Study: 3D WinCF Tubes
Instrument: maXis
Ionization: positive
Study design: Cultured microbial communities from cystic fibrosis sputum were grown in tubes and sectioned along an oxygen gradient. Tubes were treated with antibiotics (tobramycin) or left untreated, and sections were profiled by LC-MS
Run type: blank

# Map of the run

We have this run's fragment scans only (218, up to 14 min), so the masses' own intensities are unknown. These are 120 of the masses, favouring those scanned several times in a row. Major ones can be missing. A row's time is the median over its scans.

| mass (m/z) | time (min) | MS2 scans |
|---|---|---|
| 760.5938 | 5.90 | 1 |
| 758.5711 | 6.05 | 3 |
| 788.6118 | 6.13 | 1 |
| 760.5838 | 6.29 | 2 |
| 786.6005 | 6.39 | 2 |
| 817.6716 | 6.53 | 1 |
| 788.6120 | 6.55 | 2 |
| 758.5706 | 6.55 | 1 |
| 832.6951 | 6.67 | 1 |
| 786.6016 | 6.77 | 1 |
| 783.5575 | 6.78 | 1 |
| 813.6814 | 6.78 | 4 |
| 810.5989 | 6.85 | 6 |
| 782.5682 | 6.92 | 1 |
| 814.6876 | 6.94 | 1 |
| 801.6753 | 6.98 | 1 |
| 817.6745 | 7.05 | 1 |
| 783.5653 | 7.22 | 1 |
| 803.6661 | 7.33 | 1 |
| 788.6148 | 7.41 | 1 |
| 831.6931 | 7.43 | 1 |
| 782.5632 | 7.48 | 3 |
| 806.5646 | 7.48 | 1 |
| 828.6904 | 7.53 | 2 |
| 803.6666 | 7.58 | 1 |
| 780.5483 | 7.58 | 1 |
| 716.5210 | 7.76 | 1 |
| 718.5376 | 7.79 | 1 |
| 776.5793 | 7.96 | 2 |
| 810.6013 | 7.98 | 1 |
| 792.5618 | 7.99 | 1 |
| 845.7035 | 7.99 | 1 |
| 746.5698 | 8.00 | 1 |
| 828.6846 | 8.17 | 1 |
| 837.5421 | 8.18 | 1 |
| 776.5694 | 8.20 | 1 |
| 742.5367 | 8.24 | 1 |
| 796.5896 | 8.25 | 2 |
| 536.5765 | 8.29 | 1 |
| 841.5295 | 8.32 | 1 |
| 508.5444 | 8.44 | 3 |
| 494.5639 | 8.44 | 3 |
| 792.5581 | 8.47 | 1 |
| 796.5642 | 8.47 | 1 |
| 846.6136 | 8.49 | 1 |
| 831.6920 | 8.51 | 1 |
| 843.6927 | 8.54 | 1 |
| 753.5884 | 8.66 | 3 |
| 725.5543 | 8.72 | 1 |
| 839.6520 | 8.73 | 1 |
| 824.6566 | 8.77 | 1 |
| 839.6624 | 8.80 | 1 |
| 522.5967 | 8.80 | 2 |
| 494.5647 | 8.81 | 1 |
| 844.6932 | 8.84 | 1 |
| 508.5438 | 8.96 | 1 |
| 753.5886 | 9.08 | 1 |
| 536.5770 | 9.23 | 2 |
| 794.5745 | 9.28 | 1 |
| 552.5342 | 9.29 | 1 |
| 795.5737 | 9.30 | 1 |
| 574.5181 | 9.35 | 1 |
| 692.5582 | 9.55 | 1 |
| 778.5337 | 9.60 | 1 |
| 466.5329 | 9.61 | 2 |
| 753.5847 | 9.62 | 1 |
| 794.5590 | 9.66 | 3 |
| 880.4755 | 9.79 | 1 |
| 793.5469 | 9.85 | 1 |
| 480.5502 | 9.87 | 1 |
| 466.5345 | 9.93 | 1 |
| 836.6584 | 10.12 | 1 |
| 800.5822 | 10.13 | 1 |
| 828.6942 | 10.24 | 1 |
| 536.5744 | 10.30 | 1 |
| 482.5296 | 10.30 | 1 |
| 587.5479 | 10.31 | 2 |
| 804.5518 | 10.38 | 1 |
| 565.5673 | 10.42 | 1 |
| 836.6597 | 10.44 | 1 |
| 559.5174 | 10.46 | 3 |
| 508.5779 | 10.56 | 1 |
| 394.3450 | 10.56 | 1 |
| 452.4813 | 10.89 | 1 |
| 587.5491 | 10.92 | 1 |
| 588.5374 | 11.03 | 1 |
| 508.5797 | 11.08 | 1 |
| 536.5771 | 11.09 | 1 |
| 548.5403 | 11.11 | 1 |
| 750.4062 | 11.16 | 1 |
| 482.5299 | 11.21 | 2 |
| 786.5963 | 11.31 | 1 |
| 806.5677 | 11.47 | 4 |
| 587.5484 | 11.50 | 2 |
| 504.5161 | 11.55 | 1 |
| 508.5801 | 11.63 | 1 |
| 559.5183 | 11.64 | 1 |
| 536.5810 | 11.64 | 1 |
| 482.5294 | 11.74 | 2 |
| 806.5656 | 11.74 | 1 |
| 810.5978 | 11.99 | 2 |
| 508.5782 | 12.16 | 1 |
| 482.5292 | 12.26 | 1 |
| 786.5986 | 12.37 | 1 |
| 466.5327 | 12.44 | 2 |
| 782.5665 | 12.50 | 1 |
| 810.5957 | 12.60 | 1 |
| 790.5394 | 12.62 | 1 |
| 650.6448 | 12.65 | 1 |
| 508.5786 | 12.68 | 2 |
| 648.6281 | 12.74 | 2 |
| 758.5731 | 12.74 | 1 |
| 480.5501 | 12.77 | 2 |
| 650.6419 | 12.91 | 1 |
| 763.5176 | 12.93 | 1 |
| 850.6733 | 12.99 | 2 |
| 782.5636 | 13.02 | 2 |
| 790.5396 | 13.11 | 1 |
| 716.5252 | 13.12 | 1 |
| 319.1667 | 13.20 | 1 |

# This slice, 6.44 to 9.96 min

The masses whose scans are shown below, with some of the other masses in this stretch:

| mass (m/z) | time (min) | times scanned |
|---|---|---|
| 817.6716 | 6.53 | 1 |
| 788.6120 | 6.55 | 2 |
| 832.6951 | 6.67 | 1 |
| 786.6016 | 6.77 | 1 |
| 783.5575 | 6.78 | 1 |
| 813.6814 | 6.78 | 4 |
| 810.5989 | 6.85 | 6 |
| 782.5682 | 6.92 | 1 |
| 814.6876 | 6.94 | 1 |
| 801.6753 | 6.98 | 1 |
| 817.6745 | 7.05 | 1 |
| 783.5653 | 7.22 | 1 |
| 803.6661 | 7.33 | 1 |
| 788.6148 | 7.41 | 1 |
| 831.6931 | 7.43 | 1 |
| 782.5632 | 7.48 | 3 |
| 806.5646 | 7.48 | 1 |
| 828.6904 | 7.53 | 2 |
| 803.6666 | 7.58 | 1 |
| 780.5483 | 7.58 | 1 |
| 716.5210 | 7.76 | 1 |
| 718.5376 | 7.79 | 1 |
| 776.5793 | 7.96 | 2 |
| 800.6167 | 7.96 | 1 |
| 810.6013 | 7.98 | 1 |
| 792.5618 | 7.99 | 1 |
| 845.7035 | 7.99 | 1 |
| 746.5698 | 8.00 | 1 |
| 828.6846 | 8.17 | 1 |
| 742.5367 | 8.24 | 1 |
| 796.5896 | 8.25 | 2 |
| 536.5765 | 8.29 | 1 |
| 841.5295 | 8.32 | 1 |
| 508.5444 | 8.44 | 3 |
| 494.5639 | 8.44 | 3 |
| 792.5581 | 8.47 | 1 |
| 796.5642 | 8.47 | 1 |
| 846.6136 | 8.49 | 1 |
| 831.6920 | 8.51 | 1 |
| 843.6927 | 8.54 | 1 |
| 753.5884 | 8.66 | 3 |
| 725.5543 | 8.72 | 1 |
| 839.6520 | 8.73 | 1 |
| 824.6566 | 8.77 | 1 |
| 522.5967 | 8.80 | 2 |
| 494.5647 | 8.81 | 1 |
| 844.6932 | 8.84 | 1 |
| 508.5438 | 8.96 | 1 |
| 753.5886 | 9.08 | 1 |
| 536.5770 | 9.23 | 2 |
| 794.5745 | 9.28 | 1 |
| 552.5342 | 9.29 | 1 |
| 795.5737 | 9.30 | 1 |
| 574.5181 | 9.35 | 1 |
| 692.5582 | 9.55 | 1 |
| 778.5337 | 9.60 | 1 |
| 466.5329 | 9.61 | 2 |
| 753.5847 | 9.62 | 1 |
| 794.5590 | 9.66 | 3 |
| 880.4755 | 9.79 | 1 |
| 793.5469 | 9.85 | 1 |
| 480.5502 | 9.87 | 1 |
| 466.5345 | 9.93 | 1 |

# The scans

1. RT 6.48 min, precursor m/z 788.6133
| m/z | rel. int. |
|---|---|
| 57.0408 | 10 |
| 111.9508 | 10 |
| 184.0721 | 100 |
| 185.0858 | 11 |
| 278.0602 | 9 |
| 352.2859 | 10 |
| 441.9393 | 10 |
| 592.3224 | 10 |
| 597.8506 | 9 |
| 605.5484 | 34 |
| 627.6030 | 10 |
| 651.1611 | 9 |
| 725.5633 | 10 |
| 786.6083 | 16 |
Best ion formula, uncertain: C44H87NO8P+.
Annotated peaks: m/z 352.2859 C21H38NO3+; m/z 605.5484 C39H73O4+; m/z 627.6030 C43H79O2+

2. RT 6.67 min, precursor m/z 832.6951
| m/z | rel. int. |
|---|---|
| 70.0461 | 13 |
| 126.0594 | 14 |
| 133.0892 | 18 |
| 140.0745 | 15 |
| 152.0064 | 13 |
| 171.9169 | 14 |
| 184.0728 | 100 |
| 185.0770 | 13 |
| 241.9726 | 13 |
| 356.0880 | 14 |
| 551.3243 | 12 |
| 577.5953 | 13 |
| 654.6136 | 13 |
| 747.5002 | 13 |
Best ion formula, uncertain: C47H96N2O7P+. The selected precursor is its M+1 isotope peak.

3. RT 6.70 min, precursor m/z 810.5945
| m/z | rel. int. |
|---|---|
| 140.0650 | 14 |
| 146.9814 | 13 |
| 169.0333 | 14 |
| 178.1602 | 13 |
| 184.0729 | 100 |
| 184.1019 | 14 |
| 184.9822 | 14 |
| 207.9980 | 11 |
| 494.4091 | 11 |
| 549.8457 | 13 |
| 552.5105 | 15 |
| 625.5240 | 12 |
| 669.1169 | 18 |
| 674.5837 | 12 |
A weak lead: PC 38:4, C46H84NO8P, [M+H]+.
Annotated peaks: m/z 207.9980 C5H7NO6P+; m/z 552.5105 C38H66NO+; m/z 674.5837 C39H81NO5P+

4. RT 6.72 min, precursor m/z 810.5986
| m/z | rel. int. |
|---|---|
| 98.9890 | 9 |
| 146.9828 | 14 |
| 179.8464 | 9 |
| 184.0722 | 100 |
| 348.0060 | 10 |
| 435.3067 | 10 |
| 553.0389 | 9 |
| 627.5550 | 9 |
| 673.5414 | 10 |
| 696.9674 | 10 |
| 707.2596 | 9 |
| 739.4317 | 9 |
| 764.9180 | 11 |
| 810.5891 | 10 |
Probably PC 38:4, C46H84NO8P, as [M+H]+.
Annotated peaks: m/z 146.9828 C4H4O4P+; m/z 810.5891 C46H85NO8P+ precursor

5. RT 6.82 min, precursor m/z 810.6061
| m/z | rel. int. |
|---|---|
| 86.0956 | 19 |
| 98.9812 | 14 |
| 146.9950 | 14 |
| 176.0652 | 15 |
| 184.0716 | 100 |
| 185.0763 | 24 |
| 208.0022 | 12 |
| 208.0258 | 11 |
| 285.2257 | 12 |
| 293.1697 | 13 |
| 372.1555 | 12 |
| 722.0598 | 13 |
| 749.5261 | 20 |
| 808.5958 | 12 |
A weak lead: PC 38:4, C46H84NO8P, [M+H]+.

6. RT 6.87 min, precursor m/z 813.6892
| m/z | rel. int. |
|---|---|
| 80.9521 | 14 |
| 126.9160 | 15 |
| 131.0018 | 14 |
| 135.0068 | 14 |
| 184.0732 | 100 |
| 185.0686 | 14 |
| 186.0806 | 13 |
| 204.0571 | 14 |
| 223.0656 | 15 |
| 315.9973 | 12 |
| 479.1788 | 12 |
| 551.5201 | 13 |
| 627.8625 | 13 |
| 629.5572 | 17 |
Best ion formula, uncertain: C47H94N2O6P+. This scan alone may not settle the call.

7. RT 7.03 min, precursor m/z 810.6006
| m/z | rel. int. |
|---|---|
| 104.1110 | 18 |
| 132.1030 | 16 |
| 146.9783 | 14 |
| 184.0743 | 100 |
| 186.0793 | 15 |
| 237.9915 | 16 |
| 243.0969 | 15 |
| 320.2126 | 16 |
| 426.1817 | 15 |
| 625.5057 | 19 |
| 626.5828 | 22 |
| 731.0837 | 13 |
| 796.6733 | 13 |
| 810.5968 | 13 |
Probably PC 38:4, C46H84NO8P, as [M+H]+.

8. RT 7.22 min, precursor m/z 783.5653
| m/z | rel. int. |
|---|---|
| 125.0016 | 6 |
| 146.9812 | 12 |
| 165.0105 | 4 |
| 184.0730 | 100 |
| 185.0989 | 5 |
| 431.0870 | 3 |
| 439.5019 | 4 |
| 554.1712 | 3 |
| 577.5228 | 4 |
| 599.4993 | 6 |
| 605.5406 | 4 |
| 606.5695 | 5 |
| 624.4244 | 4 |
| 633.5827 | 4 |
Best ion formula, uncertain: C43H80N2O8P+.

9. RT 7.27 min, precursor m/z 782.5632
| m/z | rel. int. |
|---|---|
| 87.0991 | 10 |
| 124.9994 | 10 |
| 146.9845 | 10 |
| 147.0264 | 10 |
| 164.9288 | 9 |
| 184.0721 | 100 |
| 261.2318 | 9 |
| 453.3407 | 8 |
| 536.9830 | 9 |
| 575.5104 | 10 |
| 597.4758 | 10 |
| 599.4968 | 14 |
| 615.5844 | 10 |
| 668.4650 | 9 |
A weak lead: PC 36:4, C44H80NO8P, [M+H]+.
Annotated peaks: m/z 124.9994 C2H6O4P+; m/z 146.9845 C4H4O4P+; m/z 668.4650 C37H67NO7P+

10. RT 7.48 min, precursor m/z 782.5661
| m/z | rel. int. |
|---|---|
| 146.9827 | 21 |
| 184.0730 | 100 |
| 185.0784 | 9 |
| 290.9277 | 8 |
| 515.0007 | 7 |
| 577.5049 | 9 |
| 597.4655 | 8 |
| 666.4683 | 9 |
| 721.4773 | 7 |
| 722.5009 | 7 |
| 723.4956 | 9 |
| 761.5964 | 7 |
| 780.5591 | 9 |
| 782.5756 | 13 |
Probably PC 36:4, C44H80NO8P, as [M+H]+.
Annotated peaks: m/z 146.9827 C4H4O4P+; m/z 723.4956 C41H72O8P+ (C3H9N lost); m/z 782.5756 C44H81NO8P+ precursor

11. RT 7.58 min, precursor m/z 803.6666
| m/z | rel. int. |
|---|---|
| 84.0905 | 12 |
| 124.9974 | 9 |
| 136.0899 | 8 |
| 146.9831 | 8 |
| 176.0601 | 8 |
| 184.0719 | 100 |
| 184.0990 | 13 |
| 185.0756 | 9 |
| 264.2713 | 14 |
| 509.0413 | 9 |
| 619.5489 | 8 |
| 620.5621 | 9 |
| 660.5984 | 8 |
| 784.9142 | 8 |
Composition C45H92N2O7P+; not identified further. This scan alone may not settle the call.
Annotated peaks: m/z 124.9974 C4HN2O3+; m/z 146.9831 C4H4O4P+; m/z 620.5621 C39H74NO4+

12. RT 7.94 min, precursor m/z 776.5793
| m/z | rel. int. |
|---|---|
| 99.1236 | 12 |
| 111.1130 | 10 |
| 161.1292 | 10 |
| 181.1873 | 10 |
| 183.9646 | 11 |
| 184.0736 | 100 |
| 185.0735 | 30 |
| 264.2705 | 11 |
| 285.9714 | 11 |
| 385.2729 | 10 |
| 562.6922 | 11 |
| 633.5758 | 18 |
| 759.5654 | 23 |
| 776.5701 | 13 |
Best ion formula, uncertain: C42H83NO9P+.
Annotated peaks: m/z 183.9646 C2H3NO7P+; m/z 776.5701 C42H83NO9P+ precursor

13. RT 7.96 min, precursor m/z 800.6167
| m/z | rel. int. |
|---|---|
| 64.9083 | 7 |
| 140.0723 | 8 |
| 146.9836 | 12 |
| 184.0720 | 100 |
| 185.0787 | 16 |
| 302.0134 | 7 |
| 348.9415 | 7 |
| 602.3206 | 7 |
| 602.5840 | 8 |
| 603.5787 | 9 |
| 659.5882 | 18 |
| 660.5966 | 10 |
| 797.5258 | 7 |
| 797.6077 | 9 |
Best ion formula, uncertain: C45H87NO8P+.
Annotated peaks: m/z 146.9836 C4H4O4P+; m/z 185.0787 C9H13O4+; m/z 602.5840 C40H76NO2+; m/z 603.5787 C37H80O3P+

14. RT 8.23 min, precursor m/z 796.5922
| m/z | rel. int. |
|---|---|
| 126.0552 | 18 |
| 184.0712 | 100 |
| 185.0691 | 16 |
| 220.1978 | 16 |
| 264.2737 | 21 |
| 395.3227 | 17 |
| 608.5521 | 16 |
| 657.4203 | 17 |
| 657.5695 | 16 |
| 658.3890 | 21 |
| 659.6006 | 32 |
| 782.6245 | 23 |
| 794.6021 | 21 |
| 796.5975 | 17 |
Best ion formula, uncertain: C45H83NO8P+. This scan alone may not settle the call.

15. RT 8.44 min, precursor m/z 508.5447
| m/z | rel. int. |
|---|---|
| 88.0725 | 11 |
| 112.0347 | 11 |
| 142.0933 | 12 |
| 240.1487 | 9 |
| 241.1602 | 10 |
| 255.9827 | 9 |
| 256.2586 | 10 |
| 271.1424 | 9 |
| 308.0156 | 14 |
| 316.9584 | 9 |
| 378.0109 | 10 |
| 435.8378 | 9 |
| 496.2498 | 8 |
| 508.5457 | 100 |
Best ion formula, uncertain: C34H70NO+. This scan alone may not settle the call.

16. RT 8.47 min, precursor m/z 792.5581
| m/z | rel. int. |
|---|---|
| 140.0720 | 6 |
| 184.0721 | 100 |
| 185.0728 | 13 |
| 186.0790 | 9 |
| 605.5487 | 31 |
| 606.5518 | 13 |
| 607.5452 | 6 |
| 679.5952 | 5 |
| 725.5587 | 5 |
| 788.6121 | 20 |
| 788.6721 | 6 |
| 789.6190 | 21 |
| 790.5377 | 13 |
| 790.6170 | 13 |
Likely formula C45H78NO8P ([M+H]+, ion C45H79NO8P+). This scan alone may not settle the call.
Annotated peaks: m/z 605.5487 C39H73O4+

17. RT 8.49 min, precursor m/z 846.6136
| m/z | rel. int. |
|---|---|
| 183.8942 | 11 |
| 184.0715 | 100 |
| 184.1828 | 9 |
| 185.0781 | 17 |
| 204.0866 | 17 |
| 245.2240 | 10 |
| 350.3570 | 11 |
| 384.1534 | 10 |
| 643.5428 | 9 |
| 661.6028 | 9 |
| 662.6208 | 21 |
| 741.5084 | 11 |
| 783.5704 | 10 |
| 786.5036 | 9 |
A weak lead: PS 40:1, C46H88NO10P, [M+H]+. This scan alone may not settle the call.
Annotated peaks: m/z 204.0866 C8H14NO5+; m/z 245.2240 C18H29+; m/z 643.5428 C38H76O5P+; m/z 662.6208 C39H85NO4P+

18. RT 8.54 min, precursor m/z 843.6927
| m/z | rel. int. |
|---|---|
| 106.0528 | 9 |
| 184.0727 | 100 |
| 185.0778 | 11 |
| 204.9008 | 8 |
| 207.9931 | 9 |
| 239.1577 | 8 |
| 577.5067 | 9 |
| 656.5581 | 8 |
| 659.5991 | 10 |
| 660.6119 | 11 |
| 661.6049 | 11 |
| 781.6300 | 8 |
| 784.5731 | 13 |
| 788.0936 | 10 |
A weak lead: PC O-40:3, C48H92NO7P, [M+NH4]+.
Annotated peaks: m/z 659.5991 C43H79O4+

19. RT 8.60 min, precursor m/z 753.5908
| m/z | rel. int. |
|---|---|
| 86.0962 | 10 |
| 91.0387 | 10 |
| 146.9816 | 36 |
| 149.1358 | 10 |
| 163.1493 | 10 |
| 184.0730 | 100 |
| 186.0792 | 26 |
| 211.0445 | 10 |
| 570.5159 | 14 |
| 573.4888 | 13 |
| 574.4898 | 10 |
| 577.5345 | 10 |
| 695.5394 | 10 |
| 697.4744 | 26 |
Best ion formula, uncertain: C43H82N2O6P+.
Annotated peaks: m/z 86.0962 C5H12N+; m/z 91.0387 C3H7O3+; m/z 695.5394 C41H76O6P+ (C2H6N2 lost)

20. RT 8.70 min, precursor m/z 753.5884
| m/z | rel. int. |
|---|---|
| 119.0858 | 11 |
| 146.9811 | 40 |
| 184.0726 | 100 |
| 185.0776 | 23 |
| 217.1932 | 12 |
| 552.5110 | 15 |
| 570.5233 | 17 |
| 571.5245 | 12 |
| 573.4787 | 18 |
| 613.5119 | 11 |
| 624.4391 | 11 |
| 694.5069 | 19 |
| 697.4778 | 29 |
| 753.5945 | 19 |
Best ion formula, uncertain: C43H82N2O6P+.
Annotated peaks: m/z 119.0858 C9H11+; m/z 217.1932 C16H25+; m/z 552.5110 C38H66NO+; m/z 570.5233 C38H68NO2+; m/z 624.4391 C35H63NO6P+; m/z 753.5945 C43H82N2O6P+ precursor

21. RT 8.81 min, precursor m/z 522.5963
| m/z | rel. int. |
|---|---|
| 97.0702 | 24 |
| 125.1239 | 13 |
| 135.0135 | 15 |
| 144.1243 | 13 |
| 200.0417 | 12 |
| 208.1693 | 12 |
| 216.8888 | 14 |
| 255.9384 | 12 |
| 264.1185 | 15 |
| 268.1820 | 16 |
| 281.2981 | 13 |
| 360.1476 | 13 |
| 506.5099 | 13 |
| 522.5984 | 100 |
Best ion formula, uncertain: C36H76N+. This scan alone may not settle the call. Much of the strong signal is not assigned to this ion.

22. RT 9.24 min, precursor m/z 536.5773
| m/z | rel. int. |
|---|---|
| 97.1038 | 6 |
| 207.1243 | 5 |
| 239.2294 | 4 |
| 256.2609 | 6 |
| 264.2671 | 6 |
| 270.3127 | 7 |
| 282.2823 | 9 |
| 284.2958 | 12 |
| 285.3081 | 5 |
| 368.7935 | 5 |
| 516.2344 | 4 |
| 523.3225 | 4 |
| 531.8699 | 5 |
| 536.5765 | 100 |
Best ion formula, uncertain: C36H74NO+.

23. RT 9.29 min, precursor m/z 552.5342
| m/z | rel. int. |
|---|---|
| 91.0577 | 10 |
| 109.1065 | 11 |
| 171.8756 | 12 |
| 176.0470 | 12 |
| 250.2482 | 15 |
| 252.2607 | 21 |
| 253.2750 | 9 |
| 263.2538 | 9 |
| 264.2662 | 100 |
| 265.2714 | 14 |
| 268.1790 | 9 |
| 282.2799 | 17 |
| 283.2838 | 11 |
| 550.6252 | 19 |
Fragments are those of a ceramide. Mass fits Cer 18:1;O2/17:0, C35H69NO3, as [M+H]+.
Annotated peaks: m/z 264.2662 C18H34N+; m/z 282.2799 C18H36NO+

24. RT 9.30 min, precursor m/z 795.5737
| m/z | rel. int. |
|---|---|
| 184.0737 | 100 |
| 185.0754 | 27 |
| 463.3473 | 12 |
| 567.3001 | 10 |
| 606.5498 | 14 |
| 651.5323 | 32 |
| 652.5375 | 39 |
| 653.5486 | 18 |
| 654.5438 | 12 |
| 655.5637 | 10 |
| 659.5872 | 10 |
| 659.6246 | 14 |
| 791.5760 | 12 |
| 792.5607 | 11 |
Best ion formula, uncertain: C45H81NO8P+. The selected precursor is its M+1 isotope peak.

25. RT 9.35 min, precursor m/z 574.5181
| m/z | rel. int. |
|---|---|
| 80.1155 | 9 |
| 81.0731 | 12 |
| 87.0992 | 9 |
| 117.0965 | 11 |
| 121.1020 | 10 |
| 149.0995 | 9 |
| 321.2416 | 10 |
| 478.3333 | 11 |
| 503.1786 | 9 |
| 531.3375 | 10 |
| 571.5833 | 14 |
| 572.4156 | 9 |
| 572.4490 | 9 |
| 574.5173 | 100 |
Comes out with scan 23, and together they fit one molecule, C35H69NO3, as [M+H]+ there and [M+Na]+ here. That would make the ion C35H69NNaO3+.

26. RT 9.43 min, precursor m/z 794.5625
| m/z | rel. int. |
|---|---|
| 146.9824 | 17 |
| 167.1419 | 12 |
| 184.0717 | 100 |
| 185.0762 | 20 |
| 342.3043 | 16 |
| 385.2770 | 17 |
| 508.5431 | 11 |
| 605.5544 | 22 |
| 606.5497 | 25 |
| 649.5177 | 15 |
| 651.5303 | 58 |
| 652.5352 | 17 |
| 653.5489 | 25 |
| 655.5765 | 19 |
Best ion formula, uncertain: C45H81NO8P+. This scan alone may not settle the call.
Annotated peaks: m/z 146.9824 C4H4O4P+; m/z 167.1419 C11H19O+; m/z 508.5431 C34H70NO+; m/z 653.5489 C43H73O4+

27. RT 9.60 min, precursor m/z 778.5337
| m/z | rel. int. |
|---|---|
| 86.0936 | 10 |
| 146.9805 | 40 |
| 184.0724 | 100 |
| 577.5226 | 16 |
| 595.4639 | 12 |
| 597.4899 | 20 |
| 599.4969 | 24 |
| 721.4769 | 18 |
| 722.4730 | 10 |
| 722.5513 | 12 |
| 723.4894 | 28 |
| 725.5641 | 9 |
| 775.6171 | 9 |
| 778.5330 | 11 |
Likely formula C44H76NO8P ([M+H]+, ion C44H77NO8P+). Class: Glycerophospholipids.
Annotated peaks: m/z 721.4769 C41H70O8P+ (C3H7N lost); m/z 722.4730 C40H69NO8P+ (C4H8 lost); m/z 723.4894 C41H72O8P+ (C3H5N lost); m/z 778.5330 C44H77NO8P+ precursor

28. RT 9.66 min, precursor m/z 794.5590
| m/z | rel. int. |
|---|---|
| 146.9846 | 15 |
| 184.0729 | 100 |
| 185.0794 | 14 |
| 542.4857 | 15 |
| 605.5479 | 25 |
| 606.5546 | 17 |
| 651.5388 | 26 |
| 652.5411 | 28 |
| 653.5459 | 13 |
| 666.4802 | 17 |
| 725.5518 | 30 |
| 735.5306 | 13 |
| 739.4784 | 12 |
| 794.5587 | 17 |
Best ion formula, uncertain: C44H78N2O8P+. The selected precursor is its M+1 isotope peak.

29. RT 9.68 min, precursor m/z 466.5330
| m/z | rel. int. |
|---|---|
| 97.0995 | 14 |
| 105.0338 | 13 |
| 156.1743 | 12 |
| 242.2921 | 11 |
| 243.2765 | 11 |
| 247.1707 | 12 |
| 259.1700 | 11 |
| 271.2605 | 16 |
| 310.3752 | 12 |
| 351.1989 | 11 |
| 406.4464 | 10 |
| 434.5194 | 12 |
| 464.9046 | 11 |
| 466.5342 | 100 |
Best ion formula, uncertain: C32H68N+. This scan alone may not settle the call.

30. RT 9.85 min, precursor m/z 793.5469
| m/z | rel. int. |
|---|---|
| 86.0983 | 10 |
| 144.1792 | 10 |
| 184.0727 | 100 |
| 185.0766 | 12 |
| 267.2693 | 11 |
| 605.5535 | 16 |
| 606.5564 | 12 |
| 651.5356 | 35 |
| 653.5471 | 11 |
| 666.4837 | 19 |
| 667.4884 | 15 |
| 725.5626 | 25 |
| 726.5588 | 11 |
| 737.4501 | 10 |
Likely formula C44H74NO8P ([M+NH4]+, ion C44H78N2O8P+).
Annotated peaks: m/z 267.2693 C18H35O+; m/z 606.5564 C42H72NO+; m/z 666.4837 C38H69NO6P+

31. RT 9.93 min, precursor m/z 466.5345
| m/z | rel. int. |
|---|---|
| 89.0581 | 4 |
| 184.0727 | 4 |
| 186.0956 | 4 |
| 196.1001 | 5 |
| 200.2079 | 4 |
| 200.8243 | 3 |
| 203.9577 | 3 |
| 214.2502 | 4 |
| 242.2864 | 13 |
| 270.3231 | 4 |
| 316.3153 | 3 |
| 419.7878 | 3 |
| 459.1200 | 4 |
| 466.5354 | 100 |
Best ion formula, uncertain: C32H68N+.

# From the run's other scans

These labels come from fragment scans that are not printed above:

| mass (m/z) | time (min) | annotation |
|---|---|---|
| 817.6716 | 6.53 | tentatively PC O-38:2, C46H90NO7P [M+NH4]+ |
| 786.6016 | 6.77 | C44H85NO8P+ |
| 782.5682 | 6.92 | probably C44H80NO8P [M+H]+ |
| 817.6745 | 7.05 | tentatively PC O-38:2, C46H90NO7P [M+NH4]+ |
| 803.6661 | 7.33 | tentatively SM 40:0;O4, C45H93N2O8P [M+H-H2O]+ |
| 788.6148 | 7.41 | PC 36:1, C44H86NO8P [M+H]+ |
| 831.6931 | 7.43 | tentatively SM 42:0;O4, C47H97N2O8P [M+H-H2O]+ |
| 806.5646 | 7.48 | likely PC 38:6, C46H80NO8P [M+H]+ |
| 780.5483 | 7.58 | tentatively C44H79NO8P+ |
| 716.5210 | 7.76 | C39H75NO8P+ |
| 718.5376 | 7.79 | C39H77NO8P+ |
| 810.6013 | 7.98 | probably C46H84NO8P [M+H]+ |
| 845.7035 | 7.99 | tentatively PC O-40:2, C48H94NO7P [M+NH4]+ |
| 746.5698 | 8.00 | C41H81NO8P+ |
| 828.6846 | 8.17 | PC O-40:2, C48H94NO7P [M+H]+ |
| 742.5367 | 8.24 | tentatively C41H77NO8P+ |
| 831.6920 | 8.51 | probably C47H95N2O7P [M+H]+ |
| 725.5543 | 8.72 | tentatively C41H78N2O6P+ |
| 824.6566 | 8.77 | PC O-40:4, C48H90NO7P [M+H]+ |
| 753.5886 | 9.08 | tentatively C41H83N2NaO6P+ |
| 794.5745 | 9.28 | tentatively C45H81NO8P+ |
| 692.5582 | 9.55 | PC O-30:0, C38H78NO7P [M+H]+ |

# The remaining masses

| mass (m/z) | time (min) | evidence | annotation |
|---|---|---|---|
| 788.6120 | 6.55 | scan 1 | tentatively C44H87NO8P+ |
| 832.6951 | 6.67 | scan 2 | perhaps an isotope peak of C47H96N2O7P+ |
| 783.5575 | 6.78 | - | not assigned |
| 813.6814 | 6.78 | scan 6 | tentatively C47H94N2O6P+ |
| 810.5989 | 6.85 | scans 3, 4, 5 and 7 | likely PC 38:4, C46H84NO8P [M+H]+ |
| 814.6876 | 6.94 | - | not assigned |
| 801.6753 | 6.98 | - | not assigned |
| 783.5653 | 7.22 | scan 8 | tentatively C43H80N2O8P+ |
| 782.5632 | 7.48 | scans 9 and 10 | likely PC 36:4, C44H80NO8P [M+H]+ |
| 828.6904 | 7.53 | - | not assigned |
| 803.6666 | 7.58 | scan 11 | probably C45H92N2O7P+ |
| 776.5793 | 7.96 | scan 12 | tentatively C42H83NO9P+ |
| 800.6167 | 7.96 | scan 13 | tentatively C45H87NO8P+ |
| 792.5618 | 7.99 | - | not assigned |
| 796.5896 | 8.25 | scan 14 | tentatively C45H83NO8P+ |
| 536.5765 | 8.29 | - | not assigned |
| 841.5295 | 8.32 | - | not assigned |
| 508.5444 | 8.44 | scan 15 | tentatively C34H70NO+ |
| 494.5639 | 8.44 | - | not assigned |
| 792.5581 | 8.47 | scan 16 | probably C45H78NO8P [M+H]+ |
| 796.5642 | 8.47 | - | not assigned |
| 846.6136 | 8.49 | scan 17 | tentatively PS 40:1, C46H88NO10P [M+H]+ |
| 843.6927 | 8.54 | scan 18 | tentatively PC O-40:3, C48H92NO7P [M+NH4]+ |
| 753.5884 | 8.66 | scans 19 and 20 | tentatively C43H82N2O6P+ |
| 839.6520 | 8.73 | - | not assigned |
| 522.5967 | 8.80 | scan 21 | tentatively C36H76N+ (the spectrum may be mixed) |
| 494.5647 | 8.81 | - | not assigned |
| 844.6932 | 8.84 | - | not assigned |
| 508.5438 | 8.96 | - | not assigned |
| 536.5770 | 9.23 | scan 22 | tentatively C36H74NO+ |
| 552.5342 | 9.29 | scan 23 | Cer 18:1;O2/17:0, C35H69NO3 [M+H]+ |
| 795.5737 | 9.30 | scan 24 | perhaps an isotope peak of C45H81NO8P+ |
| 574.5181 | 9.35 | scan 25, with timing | probably [M+Na]+ of the molecule that gives 552.5342 (Cer 18:1;O2/17:0) |
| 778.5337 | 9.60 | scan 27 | probably C44H76NO8P [M+H]+ |
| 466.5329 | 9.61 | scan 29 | tentatively C32H68N+ |
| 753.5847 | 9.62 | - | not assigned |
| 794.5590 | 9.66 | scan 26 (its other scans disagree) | tentatively C45H81NO8P+ |
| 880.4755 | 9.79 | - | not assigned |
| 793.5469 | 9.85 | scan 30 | probably C44H74NO8P [M+NH4]+ |
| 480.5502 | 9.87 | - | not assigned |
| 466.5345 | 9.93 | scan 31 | tentatively C32H68N+ |

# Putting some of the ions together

- At 9.29 min, 2 masses probably come from one molecule, Cer 18:1;O2/17:0 (C35H69NO3): 552.5342 [M+H]+ and 574.5181 [M+Na]+.